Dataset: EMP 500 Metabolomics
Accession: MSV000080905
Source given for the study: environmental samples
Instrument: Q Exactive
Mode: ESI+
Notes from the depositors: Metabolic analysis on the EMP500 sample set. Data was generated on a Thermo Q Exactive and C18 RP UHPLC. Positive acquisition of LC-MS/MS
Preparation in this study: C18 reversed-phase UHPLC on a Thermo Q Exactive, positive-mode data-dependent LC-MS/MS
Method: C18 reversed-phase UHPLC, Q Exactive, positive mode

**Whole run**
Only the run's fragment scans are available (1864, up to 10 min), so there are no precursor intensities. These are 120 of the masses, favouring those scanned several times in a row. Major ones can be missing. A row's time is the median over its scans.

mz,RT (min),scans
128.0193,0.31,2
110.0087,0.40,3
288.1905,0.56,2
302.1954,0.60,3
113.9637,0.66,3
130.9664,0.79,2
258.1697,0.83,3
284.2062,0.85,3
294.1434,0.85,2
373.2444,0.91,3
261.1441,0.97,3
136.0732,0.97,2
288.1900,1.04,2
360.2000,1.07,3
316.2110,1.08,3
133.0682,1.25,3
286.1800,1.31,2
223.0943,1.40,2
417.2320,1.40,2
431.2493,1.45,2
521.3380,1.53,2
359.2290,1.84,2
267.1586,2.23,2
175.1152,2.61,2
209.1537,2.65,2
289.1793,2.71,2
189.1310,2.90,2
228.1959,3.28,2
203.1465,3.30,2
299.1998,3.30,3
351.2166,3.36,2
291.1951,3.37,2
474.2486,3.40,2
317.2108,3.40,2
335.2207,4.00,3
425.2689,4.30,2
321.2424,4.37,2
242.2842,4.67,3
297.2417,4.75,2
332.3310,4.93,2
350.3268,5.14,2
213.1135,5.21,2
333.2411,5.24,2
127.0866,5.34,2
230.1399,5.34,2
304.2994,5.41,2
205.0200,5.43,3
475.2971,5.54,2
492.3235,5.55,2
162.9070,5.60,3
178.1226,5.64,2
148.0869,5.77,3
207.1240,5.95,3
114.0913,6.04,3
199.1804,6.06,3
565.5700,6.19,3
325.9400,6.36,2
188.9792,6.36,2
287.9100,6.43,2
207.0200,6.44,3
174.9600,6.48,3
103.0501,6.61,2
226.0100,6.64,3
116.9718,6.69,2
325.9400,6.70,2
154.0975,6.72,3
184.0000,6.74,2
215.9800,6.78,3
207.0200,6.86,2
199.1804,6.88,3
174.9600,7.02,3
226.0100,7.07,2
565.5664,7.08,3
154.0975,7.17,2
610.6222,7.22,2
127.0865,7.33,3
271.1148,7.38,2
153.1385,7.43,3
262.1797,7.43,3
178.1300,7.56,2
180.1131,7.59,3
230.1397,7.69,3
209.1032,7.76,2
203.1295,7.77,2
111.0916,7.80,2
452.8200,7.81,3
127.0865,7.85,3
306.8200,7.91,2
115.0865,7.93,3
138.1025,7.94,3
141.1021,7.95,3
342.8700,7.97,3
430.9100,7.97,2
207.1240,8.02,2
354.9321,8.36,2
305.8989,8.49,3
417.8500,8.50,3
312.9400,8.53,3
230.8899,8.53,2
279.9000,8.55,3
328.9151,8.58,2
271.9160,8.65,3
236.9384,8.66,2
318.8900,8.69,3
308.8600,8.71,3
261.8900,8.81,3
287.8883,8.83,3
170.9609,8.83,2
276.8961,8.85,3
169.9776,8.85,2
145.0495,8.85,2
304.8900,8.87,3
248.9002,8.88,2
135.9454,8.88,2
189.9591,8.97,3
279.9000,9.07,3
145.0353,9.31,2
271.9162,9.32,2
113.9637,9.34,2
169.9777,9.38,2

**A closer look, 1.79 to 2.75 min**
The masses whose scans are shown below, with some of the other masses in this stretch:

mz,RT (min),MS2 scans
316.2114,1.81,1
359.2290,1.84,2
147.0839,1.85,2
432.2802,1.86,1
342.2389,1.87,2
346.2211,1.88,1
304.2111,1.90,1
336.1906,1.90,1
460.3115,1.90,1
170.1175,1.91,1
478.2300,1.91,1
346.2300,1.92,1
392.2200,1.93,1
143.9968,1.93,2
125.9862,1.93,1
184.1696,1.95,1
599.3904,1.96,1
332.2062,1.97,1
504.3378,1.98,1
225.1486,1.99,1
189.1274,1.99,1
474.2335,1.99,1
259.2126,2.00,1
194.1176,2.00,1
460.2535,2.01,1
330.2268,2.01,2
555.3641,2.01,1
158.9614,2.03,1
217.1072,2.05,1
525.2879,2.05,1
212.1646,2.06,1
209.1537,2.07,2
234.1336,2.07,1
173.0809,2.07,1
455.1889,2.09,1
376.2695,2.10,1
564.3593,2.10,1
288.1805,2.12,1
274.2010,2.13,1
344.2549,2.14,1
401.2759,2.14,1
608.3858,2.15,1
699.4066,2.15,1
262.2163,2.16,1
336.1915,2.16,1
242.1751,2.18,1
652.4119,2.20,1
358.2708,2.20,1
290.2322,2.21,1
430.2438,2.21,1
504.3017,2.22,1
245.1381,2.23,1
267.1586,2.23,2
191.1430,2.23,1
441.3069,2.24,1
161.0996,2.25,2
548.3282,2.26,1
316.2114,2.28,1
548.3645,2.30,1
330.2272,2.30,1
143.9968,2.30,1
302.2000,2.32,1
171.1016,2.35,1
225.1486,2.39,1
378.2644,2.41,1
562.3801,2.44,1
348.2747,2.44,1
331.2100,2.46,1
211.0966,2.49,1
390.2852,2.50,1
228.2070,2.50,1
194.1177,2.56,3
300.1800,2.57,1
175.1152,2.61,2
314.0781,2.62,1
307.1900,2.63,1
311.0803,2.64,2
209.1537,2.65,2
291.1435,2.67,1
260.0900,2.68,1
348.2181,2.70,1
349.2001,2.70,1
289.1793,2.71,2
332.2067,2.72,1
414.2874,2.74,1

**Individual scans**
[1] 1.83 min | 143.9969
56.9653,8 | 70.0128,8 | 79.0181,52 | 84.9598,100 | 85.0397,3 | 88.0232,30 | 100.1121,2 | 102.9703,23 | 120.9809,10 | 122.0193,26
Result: Reads as inorganic or metal-containing ion. A better scan would help confirm this. Confidence 0.78.

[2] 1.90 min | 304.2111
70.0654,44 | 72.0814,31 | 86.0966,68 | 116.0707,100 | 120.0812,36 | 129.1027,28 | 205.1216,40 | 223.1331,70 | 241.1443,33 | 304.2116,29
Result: Ion formula probably C15H30NO5+. Confidence 0.51.
Peaks:
- m/z 304.2116 precursor
- m/z 241.1443 C13H21O4+
- m/z 223.1331 C13H19O3+
- m/z 205.1216 C13H17O2+
- m/z 120.0812 C8H10N+
- m/z 116.0707 C5H10NO2+
- m/z 86.0966 C5H12N+
- m/z 72.0814 C4H10N+
- m/z 70.0654 C4H8N+

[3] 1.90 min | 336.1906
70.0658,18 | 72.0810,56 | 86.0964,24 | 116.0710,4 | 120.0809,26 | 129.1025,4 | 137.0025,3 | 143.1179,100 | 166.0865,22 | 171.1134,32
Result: Tentatively Ala-Val-Phe, CC(N)C(=O)NC(C(=O)NC(Cc1ccccc1)C(=O)O)C(C)C or a related isomer (C17H25N3O4, [M+H]+). Confidence 0.53.
Peaks:
- m/z 171.1134 C8H15N2O2+
- m/z 166.0865 C9H12NO2+
- m/z 143.1179 C7H15N2O+
- m/z 120.0809 C8H10N+
- m/z 86.0964 C5H12N+
- m/z 72.0810 C4H10N+
- m/z 70.0658 C4H8N+
Ranked candidates for C17H25N3O4 [M+H]+:
- Ala-Val-Phe, CC(N)C(=O)NC(C(=O)NC(Cc1ccccc1)C(=O)O)C(C)C 25%
- Val-Ala-Phe, CC(NC(=O)C(N)C(C)C)C(=O)NC(Cc1ccccc1)C(=O)O 7%
- none of these 68%

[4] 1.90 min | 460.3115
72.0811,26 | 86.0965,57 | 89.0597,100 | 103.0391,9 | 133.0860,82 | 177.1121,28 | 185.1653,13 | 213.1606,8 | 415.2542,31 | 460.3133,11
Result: Ion formula probably C20H46NO10+. Confidence 0.75. Likely class: Organooxygen compounds. A better scan would help confirm this.
Peaks:
- m/z 460.3133 precursor
- m/z 415.2542 C18H39O10+
- m/z 177.1121 C8H17O4+
- m/z 133.0860 C6H13O3+
- m/z 103.0391 C4H7O3+
- m/z 89.0597 C4H9O2+

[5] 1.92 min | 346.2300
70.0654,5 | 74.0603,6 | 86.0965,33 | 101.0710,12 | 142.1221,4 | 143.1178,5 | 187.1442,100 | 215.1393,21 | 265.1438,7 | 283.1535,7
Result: Low-mass fragments fit 101.0710 C4H9N2O+, 86.0965 C5H12N+, 74.0603 C3H8NO+, 70.0654 C4H8N+. Possible markers: 86.0965 (leucine or isoleucine immonium).

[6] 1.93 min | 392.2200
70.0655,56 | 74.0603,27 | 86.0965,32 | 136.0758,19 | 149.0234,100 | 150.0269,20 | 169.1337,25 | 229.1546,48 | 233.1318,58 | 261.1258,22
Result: Tentatively Tyr-Pro-Ile, CCC(C)C(NC(=O)C1CCCN1C(=O)C(N)Cc1ccc(O)cc1)C(=O)O or a related isomer (C20H29N3O5, [M+H]+). Confidence 0.52.
Peaks:
- m/z 261.1258 C17H15N3+•
- m/z 233.1318 C18H17+
- m/z 229.1546 C11H21N2O3+
- m/z 169.1337 C9H17N2O+
- m/z 149.0234 C8H5O3+
- m/z 136.0758 C8H10NO+
- m/z 86.0965 C5H12N+
- m/z 74.0603 C3H8NO+
- m/z 70.0655 C4H8N+
Ranked candidates for C20H29N3O5 [M+H]+:
- Tyr-Pro-Ile, CCC(C)C(NC(=O)C1CCCN1C(=O)C(N)Cc1ccc(O)cc1)C(=O)O 10%
- Tyr-Pro-Leu, CC(C)CC(NC(=O)C1CCCN1C(=O)C(N)Cc1ccc(O)cc1)C(=O)O 4%
- none of these 86%

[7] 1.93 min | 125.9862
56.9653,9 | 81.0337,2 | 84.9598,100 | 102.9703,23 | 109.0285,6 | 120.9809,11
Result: Likely calcium adduct ion: CaC3H4NO2+. Confidence 0.65.

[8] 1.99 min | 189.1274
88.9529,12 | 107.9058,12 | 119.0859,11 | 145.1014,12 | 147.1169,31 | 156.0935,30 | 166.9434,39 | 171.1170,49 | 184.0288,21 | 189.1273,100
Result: Losses from the precursor: H2O to 171.1170, C2H2O to 147.1169. Low-mass fragments fit 171.1170 C13H15+, 147.1169 C11H15+, 145.1014 C11H13+, 119.0859 C9H11+.

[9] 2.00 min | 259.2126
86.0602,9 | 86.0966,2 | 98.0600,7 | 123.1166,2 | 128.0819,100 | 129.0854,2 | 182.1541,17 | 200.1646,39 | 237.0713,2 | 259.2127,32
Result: Ranked ion formulas (unconfirmed): C12H27N4O2+, score 0.69. The first would be C12H26N4O2 as [M+H]+. Under C12H27N4O2+: assigned product ions: 200.1646 C11H22NO2+, 182.1541 C11H20NO+, 128.0819 C5H10N3O+, 98.0600 C5H8NO+, 86.0602 C4H8NO+.

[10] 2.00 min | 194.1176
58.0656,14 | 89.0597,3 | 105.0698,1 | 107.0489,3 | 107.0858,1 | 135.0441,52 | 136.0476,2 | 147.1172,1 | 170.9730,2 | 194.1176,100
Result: Ion C11H16NO2+, likely [M]+ of C11H16NO2; structure open. Confidence 0.88.
Peaks:
- m/z 194.1176 precursor
- m/z 135.0441 C8H7O2+
- m/z 107.0489 C7H7O+
- m/z 58.0656 C3H8N+
Ranked candidates for C11H16NO2 [M]+:
- (4-carboxyphenyl)methyl-trimethylazanium, C[N+](C)(C)Cc1ccc(C(=O)O)cc1 57%
- (3-carboxyphenyl)methyl-trimethylazanium, C[N+](C)(C)Cc1cccc(C(=O)O)c1 6%
- none of these 37%

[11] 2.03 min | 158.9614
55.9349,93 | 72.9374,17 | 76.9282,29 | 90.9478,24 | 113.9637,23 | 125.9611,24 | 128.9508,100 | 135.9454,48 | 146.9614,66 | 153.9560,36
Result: Reads as salt cluster ion. Confidence 0.80.

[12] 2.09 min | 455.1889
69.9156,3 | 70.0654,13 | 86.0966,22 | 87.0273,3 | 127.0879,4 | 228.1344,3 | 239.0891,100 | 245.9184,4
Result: Ion formula probably C21H28N4NaO6+. Another ion of the same compound would help confirm this. Confidence 0.66.
Peaks:
- m/z 239.0891 C10H16NaO5+
- m/z 86.0966 C5H12N+
- m/z 70.0654 C4H8N+

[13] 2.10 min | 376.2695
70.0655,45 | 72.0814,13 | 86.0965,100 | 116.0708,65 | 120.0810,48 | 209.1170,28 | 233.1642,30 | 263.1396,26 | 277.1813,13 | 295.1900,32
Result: Ion formula probably C19H38NO6+. This spectrum alone may not be enough to confirm it. Confidence 0.55.
Peaks:
- m/z 295.1900 C17H27O4+
- m/z 277.1813 C17H25O3+

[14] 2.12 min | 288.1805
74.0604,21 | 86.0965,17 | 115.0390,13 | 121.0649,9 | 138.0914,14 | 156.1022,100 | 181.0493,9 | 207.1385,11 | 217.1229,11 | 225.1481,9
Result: Ion C14H26NO5+, likely [M+H]+ of C14H25NO5; structure open. Confidence 0.83.
Peaks:
- m/z 225.1481 C13H21O3+
- m/z 217.1229 C14H17O2+
- m/z 207.1385 C13H19O2+
- m/z 156.1022 C8H14NO2+
- m/z 138.0914 C8H12NO+
- m/z 121.0649 C8H9O+
- m/z 115.0390 C5H7O3+
- m/z 86.0965 C5H12N+
- m/z 74.0604 C3H8NO+
Ranked candidates for C14H25NO5 [M+H]+:
- COC(C(C)C(=O)O)C1CCCN1C(=O)OC(C)(C)C 38%
- CC(C)(C)OC(=O)COCN1CCCC1CCC(=O)O 7%
- none of these 55%

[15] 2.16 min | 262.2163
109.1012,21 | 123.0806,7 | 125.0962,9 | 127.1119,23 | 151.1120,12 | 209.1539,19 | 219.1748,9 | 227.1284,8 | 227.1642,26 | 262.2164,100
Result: Composition C17H28NO+; not identified further. Confidence 0.94.
Peaks:
- m/z 262.2164 precursor
- m/z 219.1748 C15H23O+
- m/z 151.1120 C10H15O+
- m/z 127.1119 C8H15O+
- m/z 125.0962 C8H13O+
- m/z 123.0806 C8H11O+
- m/z 109.1012 C8H13+

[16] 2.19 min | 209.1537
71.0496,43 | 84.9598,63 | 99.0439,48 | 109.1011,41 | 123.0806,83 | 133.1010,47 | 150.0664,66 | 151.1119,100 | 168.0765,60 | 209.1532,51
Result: Ion C13H21O2+, likely [M+H]+ of C13H20O2; structure open. Confidence 0.77.
Peaks:
- m/z 209.1532 precursor
- m/z 151.1119 C10H15O+
- m/z 133.1010 C10H13+
- m/z 123.0806 C8H11O+
- m/z 109.1011 C8H13+
- m/z 99.0439 C5H7O2+
- m/z 71.0496 C4H7O+
Ranked candidates for C13H20O2 [M+H]+:
- CC(=O)C=CC12OC1(C)CCCC2(C)C 5%
- CC(=O)C=CC1C(C)=CC(O)CC1(C)C 5%
- none of these 90%

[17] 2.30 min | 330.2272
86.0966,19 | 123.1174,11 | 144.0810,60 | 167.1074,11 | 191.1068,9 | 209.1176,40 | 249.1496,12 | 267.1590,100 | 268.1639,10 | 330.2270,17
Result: Ion formula probably C17H32NO5+. Confidence 0.86.
Peaks:
- m/z 330.2270 precursor
- m/z 267.1590 C15H23O4+
- m/z 249.1496 C15H21O3+
- m/z 167.1074 C10H15O2+
- m/z 123.1174 C9H15+

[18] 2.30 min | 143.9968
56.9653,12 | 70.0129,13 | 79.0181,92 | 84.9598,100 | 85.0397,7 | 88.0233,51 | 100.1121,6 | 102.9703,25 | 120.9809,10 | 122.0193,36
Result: Low-mass fragments fit 79.0181 C5H3O+.

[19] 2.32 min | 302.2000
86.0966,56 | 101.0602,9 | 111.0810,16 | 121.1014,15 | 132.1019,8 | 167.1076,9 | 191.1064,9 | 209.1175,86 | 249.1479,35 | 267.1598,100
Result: Low-mass fragments fit 121.1014 C9H13+, 111.0810 C7H11O+, 101.0602 C5H9O2+, 86.0966 C5H12N+. Possible markers: 86.0966 (leucine or isoleucine immonium).

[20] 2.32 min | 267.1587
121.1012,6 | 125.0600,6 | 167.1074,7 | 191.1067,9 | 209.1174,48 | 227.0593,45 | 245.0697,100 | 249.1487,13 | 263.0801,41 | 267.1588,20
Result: Composition C15H23O4+; not identified further. Some main peaks are unassigned, so the spectrum may be mixed.

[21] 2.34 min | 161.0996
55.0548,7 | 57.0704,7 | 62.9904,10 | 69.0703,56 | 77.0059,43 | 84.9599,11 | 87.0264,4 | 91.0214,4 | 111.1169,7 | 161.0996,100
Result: Ion C8H17OS+, likely [M+H]+ of C8H16OS; structure open. Confidence 0.84.
Peaks:
- m/z 161.0996 precursor
- m/z 111.1169 C8H15+
- m/z 91.0214 C3H7OS+
- m/z 87.0264 C4H7S+
- m/z 77.0059 C2H5OS+
- m/z 69.0703 C5H9+
- m/z 62.9904 CH3OS+
- m/z 57.0704 C4H9+
- m/z 55.0548 C4H7+
Ranked candidates for C8H16OS [M+H]+:
- 1-sulfinyloctane, CCCCCCCC=S=O 22%
- 3-butyl-1-oxido-2,3,4,5-tetrahydrothiophen-1-ium, CCCCC1CC[S+]([O-])C1 4%
- 2,4,6-trimethylthiane 1-oxide, CC1CC(C)S(=O)C(C)C1 4%
- none of these 70%

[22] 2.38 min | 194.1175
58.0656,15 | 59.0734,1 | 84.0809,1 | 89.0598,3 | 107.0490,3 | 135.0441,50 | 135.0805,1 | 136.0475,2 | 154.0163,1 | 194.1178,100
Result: Ion C11H16NO2+, likely [M]+ of C11H16NO2; structure open. Confidence 0.88.
Peaks:
- m/z 194.1178 precursor
- m/z 135.0441 C8H7O2+
- m/z 107.0490 C7H7O+
- m/z 58.0656 C3H8N+
Ranked candidates for C11H16NO2 [M]+:
- (4-carboxyphenyl)methyl-trimethylazanium, C[N+](C)(C)Cc1ccc(C(=O)O)cc1 57%
- (3-carboxyphenyl)methyl-trimethylazanium, C[N+](C)(C)Cc1cccc(C(=O)O)c1 6%
- none of these 37%

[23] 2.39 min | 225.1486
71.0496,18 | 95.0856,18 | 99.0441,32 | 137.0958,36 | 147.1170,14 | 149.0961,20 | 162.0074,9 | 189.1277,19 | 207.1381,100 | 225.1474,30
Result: Ion C13H21O3+, likely [M+H]+ of C13H20O3; structure open. Confidence 0.94.
Peaks:
- m/z 225.1474 precursor
- m/z 207.1381 C13H19O2+
- m/z 189.1277 C13H17O+
- m/z 149.0961 C10H13O+
- m/z 147.1170 C11H15+
- m/z 137.0958 C9H13O+
- m/z 99.0441 C5H7O2+
- m/z 95.0856 C7H11+
- m/z 71.0496 C4H7O+

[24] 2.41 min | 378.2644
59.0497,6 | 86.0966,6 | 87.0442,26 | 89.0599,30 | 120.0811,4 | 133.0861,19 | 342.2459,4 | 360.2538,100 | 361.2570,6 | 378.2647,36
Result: Ion C22H36NO4+, likely [M+H]+ of C22H35NO4; structure open. Confidence 0.84.
Peaks:
- m/z 378.2647 precursor
- m/z 360.2538 C22H34NO3+
- m/z 120.0811 C8H10N+
- m/z 87.0442 C4H7O2+
- m/z 86.0966 C5H12N+
- m/z 59.0497 C3H7O+

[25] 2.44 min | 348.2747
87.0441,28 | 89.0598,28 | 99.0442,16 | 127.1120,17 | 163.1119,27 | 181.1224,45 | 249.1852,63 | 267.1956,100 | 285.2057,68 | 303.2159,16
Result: Ion C18H38NO5+, likely [M+NH4]+ of C18H34O5; structure open. Confidence 0.89.
Peaks:
- m/z 303.2159 C16H31O5+
- m/z 285.2057 C16H29O4+
- m/z 267.1956 C16H27O3+
- m/z 249.1852 C16H25O2+
- m/z 181.1224 C11H17O2+
- m/z 163.1119 C11H15O+
- m/z 127.1120 C8H15O+
- m/z 99.0442 C5H7O2+
- m/z 87.0441 C4H7O2+

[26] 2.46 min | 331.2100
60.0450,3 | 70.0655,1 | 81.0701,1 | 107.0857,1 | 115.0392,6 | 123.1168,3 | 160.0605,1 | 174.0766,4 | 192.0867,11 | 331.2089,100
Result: Ion formula probably C20H28NO3+. What was isolated is the M+1 isotope of that ion.

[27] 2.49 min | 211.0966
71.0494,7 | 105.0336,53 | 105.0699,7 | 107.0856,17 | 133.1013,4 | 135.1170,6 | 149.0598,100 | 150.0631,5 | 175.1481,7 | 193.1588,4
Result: Ion C11H15O4+, likely [M+H]+ of C11H14O4; structure open. Confidence 0.99.
Peaks:
- m/z 149.0598 C9H9O2+
- m/z 107.0856 C8H11+
- m/z 105.0699 C8H9+
- m/z 105.0336 C7H5O+
- m/z 71.0494 C4H7O+
Ranked candidates for C11H14O4 [M+H]+:
- 2-(2-Hydroxyethoxy)ethyl benzoate, O=C(OCCOCCO)c1ccccc1 37%
- none of these 63%

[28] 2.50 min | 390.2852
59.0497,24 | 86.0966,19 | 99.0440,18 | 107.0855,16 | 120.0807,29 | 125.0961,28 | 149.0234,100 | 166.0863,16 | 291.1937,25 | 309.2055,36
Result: Ion formula probably C20H40NO6+. A better scan would help confirm this. Confidence 0.79.
Peaks:
- m/z 309.2055 C18H29O4+
- m/z 166.0863 C9H12NO2+
- m/z 149.0234 C8H5O3+
- m/z 125.0961 C8H13O+
- m/z 107.0855 C8H11+
- m/z 99.0440 C5H7O2+
- m/z 59.0497 C3H7O+

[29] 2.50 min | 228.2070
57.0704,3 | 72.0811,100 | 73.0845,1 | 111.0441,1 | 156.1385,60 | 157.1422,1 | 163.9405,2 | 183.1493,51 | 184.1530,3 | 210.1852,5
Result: Composition C12H26N3O+; not identified further. Confidence 0.92.
Peaks:
- m/z 183.1493 C10H19N2O+
- m/z 156.1385 C9H18NO+
- m/z 72.0811 C4H10N+

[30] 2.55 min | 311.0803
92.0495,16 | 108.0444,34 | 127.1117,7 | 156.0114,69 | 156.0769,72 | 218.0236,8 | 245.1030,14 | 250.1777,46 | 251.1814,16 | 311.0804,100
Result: [M+H]+ of C12H14N4O4S: Sulfadimethoxine, COc1cc(NS(=O)(=O)c2ccc(N)cc2)nc(OC)n1, or an isomer much like it. Confidence 0.95.
Peaks:
- m/z 311.0804 precursor
- m/z 245.1030 C12H13N4O2+
- m/z 218.0236 C6H8N3O4S+
- m/z 156.0769 C6H10N3O2+
- m/z 156.0114 C6H6NO2S+
- m/z 108.0444 C6H6NO+
- m/z 92.0495 C6H6N+
Ranked candidates for C12H14N4O4S [M+H]+:
- Sulfadimethoxine, COc1cc(NS(=O)(=O)c2ccc(N)cc2)nc(OC)n1 39%
- sulphamoprine, COc1cc(OC)nc(NS(=O)(=O)c2ccc(N)cc2)n1 15%
- Sulfadoxine, COc1ncnc(NS(=O)(=O)c2ccc(N)cc2)c1OC 8%
- none of these 38%

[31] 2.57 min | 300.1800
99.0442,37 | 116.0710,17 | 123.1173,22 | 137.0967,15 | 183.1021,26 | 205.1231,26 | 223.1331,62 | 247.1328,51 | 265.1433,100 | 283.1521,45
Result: Composition C15H26NO5+; not identified further. Confidence 1.00.
Peaks:
- m/z 265.1433 C15H21O4+
- m/z 247.1328 C15H19O3+
- m/z 223.1331 C13H19O3+
- m/z 205.1231 C13H17O2+
- m/z 183.1021 C10H15O3+
- m/z 137.0967 C9H13O+
- m/z 123.1173 C9H15+
- m/z 99.0442 C5H7O2+

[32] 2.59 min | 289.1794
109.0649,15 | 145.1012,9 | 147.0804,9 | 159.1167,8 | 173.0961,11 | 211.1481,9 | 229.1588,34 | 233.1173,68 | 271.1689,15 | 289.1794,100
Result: Composition C18H25O3+; not identified further. Confidence 0.99.
Peaks:
- m/z 289.1794 precursor
- m/z 271.1689 C18H23O2+
- m/z 233.1173 C14H17O3+
- m/z 229.1588 C16H21O+
- m/z 211.1481 C16H19+
- m/z 173.0961 C12H13O+
- m/z 159.1167 C12H15+
- m/z 147.0804 C10H11O+
- m/z 145.1012 C11H13+
- m/z 109.0649 C7H9O+

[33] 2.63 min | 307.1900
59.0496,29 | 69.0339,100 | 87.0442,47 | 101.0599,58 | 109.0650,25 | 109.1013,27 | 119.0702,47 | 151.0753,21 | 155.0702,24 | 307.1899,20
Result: Composition C18H27O4+; not identified further. Confidence 1.00.
Peaks:
- m/z 307.1899 precursor
- m/z 155.0702 C8H11O3+
- m/z 151.0753 C9H11O2+
- m/z 119.0702 C5H11O3+
- m/z 109.1013 C8H13+
- m/z 109.0650 C7H9O+
- m/z 101.0599 C5H9O2+
- m/z 87.0442 C4H7O2+
- m/z 69.0339 C4H5O+
- m/z 59.0496 C3H7O+

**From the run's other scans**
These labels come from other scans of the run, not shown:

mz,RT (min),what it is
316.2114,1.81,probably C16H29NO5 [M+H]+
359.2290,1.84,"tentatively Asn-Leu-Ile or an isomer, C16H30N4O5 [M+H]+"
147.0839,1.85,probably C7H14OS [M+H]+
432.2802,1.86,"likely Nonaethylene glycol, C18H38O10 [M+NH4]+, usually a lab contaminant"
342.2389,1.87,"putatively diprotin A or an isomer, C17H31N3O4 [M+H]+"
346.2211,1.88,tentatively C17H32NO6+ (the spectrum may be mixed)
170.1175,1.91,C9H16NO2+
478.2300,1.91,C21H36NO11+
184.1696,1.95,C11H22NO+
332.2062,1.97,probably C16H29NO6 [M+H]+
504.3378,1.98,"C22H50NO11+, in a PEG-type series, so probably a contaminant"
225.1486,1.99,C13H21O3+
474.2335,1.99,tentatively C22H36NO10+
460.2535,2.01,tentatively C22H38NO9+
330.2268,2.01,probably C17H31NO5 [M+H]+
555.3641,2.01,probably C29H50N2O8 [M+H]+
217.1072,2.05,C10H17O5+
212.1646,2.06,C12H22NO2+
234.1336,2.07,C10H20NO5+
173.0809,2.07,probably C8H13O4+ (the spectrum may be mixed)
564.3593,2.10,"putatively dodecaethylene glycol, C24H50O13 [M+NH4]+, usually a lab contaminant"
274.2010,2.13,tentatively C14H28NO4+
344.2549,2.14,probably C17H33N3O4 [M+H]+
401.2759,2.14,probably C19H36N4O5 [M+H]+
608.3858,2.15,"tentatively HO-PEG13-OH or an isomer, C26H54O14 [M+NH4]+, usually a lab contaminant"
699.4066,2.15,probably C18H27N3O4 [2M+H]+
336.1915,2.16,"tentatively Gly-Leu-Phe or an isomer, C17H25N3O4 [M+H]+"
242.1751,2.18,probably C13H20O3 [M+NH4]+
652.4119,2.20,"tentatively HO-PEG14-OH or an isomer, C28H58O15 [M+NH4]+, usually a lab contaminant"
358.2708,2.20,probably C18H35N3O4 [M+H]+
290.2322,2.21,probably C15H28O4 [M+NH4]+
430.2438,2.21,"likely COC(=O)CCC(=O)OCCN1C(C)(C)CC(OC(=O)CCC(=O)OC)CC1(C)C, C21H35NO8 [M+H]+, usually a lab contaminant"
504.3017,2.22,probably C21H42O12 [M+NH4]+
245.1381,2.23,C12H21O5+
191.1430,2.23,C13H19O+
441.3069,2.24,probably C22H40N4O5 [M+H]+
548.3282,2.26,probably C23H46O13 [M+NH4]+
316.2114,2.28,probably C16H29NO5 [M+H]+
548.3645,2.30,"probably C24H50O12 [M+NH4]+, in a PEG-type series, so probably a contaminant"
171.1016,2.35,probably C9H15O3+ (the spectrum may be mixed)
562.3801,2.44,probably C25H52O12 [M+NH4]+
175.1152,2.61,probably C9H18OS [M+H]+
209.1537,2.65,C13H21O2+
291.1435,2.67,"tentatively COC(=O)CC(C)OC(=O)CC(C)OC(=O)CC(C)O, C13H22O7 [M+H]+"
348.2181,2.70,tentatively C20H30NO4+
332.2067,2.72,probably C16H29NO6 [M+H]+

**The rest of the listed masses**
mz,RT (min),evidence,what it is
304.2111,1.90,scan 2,tentatively C15H30NO5+
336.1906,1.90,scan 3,"tentatively Ala-Val-Phe or an isomer, C17H25N3O4 [M+H]+"
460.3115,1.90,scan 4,"tentatively C20H46NO10+, in a PEG-type series, so probably a contaminant"
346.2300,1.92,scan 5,unlabelled
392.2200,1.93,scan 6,"tentatively Tyr-Pro-Ile or an isomer, C20H29N3O5 [M+H]+"
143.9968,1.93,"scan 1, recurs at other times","probably an inorganic or metal-containing ion (perhaps background, or a peak's tail)"
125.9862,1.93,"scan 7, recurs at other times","probably a calcium adduct ion (perhaps background, or a peak's tail)"
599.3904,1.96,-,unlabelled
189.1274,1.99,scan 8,unlabelled
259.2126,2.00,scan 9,unlabelled
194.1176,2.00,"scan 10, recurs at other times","probably C11H16NO2 [M]+ (perhaps background, or a peak's tail)"
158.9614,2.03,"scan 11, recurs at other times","probably a salt cluster ion (perhaps background, or a peak's tail)"
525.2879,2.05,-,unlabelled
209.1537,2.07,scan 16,probably C13H20O2 [M+H]+
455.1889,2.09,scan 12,tentatively C21H28N4NaO6+
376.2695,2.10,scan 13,tentatively C19H38NO6+
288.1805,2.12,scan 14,probably C14H25NO5 [M+H]+
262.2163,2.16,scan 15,C17H28NO+
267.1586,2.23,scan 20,probably C15H23O4+ (the spectrum may be mixed)
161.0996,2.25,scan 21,probably C8H16OS [M+H]+
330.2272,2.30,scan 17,tentatively C17H32NO5+
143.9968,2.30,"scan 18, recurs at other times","unlabelled (perhaps background, or a peak's tail)"
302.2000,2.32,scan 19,unlabelled
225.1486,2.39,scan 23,probably C13H20O3 [M+H]+
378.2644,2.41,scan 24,probably C22H35NO4 [M+H]+
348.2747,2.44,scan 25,probably C18H34O5 [M+NH4]+
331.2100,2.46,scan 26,perhaps an isotope peak of C20H28NO3+
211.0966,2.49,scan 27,probably C11H14O4 [M+H]+
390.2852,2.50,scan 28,tentatively C20H40NO6+
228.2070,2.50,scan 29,C12H26N3O+
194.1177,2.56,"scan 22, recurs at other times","probably C11H16NO2 [M]+ (perhaps background, or a peak's tail)"
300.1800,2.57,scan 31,C15H26NO5+
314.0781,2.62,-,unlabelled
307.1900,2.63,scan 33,C18H27O4+
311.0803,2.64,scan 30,"Sulfadimethoxine or an isomer, C12H14N4O4S [M+H]+, often an added standard"
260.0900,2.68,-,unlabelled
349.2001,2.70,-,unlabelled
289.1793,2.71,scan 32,C18H25O3+
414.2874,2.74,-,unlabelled